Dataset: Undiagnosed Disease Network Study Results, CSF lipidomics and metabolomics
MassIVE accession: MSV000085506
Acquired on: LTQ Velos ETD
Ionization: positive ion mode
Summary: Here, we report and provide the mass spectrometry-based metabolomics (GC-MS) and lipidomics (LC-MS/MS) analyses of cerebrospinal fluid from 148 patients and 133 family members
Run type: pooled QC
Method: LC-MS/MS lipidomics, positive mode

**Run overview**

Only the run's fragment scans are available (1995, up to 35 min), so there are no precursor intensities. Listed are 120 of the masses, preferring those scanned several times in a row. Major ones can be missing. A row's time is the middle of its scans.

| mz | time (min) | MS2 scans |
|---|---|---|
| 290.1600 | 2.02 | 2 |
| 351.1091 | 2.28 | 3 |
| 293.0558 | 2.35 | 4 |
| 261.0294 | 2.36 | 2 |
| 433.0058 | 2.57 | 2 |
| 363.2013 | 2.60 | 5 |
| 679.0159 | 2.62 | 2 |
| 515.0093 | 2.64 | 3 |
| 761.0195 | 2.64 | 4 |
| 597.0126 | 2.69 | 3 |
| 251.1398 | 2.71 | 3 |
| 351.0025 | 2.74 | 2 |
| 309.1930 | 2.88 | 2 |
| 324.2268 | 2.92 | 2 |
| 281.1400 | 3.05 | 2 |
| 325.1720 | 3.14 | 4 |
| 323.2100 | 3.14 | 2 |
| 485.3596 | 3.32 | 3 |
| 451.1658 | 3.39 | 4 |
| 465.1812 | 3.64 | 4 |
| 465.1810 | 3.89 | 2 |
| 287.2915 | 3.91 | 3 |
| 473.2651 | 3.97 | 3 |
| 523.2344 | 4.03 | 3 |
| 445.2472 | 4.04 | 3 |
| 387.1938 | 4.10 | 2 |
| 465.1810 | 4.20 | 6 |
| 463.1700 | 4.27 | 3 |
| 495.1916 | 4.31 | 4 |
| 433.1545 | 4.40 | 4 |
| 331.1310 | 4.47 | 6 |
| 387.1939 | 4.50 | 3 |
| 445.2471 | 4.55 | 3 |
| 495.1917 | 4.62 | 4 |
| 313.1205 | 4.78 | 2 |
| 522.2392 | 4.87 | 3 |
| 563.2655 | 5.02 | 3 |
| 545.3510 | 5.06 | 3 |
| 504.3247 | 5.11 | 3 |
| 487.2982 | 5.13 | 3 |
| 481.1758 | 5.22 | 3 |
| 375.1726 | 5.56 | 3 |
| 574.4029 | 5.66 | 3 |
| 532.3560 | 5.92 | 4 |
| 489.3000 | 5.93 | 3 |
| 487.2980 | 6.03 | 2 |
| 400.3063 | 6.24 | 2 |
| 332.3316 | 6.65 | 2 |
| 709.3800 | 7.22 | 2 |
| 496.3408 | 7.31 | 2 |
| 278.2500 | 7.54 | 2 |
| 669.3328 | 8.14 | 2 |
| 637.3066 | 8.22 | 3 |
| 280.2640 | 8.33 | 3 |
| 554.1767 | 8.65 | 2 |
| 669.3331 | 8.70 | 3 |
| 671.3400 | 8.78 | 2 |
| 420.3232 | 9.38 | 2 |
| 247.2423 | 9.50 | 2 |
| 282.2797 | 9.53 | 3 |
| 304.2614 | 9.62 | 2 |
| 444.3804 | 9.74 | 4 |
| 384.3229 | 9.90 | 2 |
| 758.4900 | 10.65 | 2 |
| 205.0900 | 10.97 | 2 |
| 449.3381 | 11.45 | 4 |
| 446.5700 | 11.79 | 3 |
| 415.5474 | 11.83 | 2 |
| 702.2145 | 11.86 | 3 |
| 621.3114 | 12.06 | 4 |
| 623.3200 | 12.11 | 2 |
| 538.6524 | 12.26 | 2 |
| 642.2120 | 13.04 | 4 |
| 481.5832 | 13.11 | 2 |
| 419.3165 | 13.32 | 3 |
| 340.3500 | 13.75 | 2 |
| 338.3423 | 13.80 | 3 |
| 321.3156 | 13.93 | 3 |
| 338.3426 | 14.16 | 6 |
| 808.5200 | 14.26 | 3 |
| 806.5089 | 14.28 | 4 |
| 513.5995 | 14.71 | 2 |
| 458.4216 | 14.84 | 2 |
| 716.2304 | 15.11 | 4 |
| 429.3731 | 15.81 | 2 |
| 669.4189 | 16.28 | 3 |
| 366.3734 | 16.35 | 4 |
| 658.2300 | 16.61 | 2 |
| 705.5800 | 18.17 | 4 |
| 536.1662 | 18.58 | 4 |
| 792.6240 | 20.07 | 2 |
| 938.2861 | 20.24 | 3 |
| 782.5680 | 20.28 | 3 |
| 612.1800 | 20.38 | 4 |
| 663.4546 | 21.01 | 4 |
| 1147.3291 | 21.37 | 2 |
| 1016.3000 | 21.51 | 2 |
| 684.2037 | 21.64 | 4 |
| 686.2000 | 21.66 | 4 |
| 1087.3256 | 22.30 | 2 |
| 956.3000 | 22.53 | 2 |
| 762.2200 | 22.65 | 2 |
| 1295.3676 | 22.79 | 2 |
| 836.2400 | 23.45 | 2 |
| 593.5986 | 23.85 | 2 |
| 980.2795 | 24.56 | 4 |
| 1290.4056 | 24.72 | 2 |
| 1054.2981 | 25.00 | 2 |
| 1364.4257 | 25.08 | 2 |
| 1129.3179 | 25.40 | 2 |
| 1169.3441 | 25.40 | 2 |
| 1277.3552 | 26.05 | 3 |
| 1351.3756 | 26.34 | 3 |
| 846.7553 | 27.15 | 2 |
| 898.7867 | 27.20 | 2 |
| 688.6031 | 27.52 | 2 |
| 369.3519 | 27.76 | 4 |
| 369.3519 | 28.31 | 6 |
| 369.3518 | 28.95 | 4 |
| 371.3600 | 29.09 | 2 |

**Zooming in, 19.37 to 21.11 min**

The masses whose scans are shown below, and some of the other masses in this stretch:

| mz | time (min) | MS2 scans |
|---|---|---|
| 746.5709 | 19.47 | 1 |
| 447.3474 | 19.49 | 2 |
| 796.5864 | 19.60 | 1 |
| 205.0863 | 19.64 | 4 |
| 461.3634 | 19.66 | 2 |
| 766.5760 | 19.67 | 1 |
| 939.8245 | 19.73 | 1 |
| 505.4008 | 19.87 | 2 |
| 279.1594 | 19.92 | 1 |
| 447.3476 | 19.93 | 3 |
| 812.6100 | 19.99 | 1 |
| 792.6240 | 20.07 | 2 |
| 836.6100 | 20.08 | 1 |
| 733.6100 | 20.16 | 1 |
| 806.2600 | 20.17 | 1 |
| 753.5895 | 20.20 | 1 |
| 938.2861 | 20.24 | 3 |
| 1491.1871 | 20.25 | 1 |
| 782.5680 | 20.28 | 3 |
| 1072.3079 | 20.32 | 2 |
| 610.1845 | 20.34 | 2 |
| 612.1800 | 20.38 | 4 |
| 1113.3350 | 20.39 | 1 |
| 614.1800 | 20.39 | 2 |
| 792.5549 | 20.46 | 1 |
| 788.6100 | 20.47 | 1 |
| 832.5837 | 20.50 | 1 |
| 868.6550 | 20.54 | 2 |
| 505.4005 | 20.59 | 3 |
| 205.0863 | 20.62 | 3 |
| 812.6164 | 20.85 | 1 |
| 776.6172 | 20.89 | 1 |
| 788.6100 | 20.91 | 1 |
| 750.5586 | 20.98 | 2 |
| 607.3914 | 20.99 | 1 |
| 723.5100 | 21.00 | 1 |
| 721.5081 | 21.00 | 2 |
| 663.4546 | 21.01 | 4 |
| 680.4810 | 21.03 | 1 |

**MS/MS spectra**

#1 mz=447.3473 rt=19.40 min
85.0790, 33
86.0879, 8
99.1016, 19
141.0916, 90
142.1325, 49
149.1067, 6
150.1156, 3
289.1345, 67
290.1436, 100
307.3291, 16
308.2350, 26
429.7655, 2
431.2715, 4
Tentative composition C28H47O4+. Much of the strong signal is not assigned to this ion.

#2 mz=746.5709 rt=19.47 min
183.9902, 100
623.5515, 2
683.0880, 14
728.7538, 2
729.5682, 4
Tentative composition C41H81NO8P+. A better scan would help confirm this.

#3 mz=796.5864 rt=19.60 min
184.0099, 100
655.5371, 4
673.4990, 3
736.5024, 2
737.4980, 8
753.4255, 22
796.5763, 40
Tentative composition C45H83NO8P+. A better scan would help confirm this.

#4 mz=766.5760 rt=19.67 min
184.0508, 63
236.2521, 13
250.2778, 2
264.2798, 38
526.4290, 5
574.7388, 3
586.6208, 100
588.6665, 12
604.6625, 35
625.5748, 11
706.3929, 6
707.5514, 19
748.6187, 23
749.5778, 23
Tentative composition C44H81NO7P+. A better scan would help confirm this. Much of the strong signal is not assigned to this ion.

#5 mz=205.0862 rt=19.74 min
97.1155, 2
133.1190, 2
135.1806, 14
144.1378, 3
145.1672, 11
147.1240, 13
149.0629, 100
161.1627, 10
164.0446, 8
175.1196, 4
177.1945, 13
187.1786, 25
Tentative composition C12H13O3+. A better scan would help confirm this. Much of the strong signal is not assigned to this ion.

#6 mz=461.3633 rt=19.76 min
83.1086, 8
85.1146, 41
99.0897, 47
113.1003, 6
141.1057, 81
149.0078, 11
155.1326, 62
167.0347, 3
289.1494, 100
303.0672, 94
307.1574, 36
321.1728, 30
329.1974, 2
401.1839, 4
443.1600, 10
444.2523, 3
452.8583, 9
Composition C29H49O4+; not identified further. A better scan would help confirm this. Much of the strong signal is not assigned to this ion.

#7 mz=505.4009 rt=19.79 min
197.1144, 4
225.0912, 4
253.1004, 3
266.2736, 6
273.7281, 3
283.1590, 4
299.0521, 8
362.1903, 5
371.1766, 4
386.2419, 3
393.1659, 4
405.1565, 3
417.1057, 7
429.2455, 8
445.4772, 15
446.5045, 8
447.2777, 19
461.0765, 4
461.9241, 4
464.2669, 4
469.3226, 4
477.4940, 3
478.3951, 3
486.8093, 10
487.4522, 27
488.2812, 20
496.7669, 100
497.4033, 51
Tentative composition C30H53N2O4+. A better scan would help confirm this. Much of the strong signal is not assigned to this ion.

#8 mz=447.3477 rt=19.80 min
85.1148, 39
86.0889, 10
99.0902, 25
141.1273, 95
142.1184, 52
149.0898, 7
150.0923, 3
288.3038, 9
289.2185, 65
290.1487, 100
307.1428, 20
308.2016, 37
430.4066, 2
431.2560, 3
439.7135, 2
Tentative composition C28H47O4+.

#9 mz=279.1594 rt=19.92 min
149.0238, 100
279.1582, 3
Likely formula C16H22O4 ([M+H]+, ion C16H23O4+). Estimated probability 0.80. Likely class: Benzene and substituted derivatives.
Annotated peaks:
- 149.0238: C8H5O3+ loss of C8H18O
- 279.1582: C16H23O4+ (precursor)

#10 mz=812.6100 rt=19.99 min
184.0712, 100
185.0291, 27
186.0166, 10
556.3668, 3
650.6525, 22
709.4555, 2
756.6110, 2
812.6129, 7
Composition C46H85NO8P+; not identified further. The selected precursor is its M+2 isotope peak.

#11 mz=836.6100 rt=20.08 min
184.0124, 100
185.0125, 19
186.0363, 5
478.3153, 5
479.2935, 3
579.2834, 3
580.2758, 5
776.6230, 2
Tentative composition C48H85NO8P+. The selected precursor is its M+2 isotope peak.

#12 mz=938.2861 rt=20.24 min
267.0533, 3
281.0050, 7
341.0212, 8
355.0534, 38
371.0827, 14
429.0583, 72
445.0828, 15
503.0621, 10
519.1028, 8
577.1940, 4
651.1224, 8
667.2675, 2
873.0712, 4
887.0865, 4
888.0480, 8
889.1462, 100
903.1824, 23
Reads as siloxane background ion. A better scan would help confirm this. Estimated probability 0.93.

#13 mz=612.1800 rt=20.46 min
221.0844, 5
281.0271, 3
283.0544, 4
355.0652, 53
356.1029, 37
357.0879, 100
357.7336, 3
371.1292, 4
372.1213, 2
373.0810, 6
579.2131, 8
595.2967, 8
Reads as siloxane background ion. A better scan would help confirm this. Estimated probability 0.90.

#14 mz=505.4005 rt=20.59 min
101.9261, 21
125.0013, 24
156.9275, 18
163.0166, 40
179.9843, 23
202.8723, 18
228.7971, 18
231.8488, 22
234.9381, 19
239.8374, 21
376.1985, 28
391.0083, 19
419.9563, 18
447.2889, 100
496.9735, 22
Tentative composition C30H53N2O4+. A better scan would help confirm this. Much of the strong signal is not assigned to this ion.

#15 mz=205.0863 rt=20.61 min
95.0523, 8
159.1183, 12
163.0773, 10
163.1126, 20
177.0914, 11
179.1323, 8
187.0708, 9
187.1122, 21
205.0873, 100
Composition C12H13O3+; not identified further. A better scan would help confirm this.

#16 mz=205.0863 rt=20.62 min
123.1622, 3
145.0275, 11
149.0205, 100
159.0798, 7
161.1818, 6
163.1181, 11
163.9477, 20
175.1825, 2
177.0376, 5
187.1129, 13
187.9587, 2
Composition C12H13O3+; not identified further. A better scan would help confirm this. Much of the strong signal is not assigned to this ion.

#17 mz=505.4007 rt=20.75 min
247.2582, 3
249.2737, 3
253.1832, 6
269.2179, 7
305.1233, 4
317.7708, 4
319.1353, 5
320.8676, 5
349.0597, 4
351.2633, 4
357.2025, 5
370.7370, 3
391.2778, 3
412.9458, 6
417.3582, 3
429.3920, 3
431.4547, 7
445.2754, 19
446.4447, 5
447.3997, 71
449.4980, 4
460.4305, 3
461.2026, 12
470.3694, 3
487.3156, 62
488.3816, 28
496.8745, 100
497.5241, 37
Tentative composition C30H53N2O4+. A better scan would help confirm this. Much of the strong signal is not assigned to this ion.

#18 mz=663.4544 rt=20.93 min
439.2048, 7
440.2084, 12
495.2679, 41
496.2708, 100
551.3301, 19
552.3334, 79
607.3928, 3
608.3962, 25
Likely Tris(2,4-di-tert-butylphenyl)phosphate, CC(C)(C)c1ccc(OP(=O)(Oc2ccc(C(C)(C)C)cc2C(C)(C)C)Oc2ccc(C(C)(C)C)cc2C(C)(C)C)c(C(C)(C)C)c1 (C42H63O4P, [M+H]+).

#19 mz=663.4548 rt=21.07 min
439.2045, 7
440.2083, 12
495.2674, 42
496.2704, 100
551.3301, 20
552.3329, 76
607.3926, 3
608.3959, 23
Likely Tris(2,4-di-tert-butylphenyl)phosphate, CC(C)(C)c1ccc(OP(=O)(Oc2ccc(C(C)(C)C)cc2C(C)(C)C)Oc2ccc(C(C)(C)C)cc2C(C)(C)C)c(C(C)(C)C)c1 (C42H63O4P, [M+H]+).

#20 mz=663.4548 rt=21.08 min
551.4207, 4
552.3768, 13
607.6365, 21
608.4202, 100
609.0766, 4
Composition C42H64O4P+; not identified further. A better scan would help confirm this.

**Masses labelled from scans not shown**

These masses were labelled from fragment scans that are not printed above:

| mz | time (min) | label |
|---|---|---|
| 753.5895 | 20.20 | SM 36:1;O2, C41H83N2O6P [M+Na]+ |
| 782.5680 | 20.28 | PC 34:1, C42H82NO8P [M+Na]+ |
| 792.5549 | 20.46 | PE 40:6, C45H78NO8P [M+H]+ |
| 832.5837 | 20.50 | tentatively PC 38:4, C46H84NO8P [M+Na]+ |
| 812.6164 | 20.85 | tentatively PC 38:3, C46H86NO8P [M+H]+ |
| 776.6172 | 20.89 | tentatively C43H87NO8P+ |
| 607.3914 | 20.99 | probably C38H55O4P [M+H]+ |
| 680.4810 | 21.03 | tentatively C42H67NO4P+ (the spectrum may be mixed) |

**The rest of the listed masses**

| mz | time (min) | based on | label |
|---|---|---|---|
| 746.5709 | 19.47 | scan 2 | tentatively C41H81NO8P+ |
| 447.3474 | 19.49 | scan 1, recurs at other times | tentatively C28H47O4+ (the spectrum may be mixed) (perhaps background, or a peak's tail) |
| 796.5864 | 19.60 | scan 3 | tentatively C45H83NO8P+ |
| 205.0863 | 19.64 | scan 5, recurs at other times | tentatively C12H13O3+ (the spectrum may be mixed) (perhaps background, or a peak's tail) |
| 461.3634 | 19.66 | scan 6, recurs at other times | probably C29H49O4+ (the spectrum may be mixed) (perhaps background, or a peak's tail) |
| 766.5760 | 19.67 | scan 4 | tentatively C44H81NO7P+ (the spectrum may be mixed) |
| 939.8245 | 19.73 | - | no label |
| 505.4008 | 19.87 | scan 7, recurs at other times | tentatively C30H53N2O4+ (the spectrum may be mixed) (perhaps background, or a peak's tail) |
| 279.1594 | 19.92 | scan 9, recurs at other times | probably C16H22O4 [M+H]+ (perhaps background, or a peak's tail) |
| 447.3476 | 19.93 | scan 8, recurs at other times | tentatively C28H47O4+ (perhaps background, or a peak's tail) |
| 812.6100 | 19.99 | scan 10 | perhaps an isotope peak of C46H85NO8P+ |
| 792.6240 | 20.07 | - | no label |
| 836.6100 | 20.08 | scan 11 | perhaps an isotope peak of C48H85NO8P+ |
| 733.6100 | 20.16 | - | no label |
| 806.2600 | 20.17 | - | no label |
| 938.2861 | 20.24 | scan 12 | probably a siloxane background ion |
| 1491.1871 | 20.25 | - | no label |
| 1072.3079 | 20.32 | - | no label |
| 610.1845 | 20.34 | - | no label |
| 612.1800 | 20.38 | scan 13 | probably a siloxane background ion |
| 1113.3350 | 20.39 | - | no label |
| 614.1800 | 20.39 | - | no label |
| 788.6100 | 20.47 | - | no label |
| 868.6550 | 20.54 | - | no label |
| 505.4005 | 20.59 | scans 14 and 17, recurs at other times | tentatively C30H53N2O4+ (the spectrum may be mixed) (perhaps background, or a peak's tail) |
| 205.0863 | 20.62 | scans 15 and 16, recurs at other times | probably C12H13O3+ (perhaps background, or a peak's tail) |
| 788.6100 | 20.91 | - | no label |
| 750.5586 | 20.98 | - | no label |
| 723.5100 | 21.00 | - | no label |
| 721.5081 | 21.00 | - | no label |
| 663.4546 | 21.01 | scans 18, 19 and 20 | likely Tris(2,4-di-tert-butylphenyl)phosphate, C42H63O4P [M+H]+, usually a lab contaminant |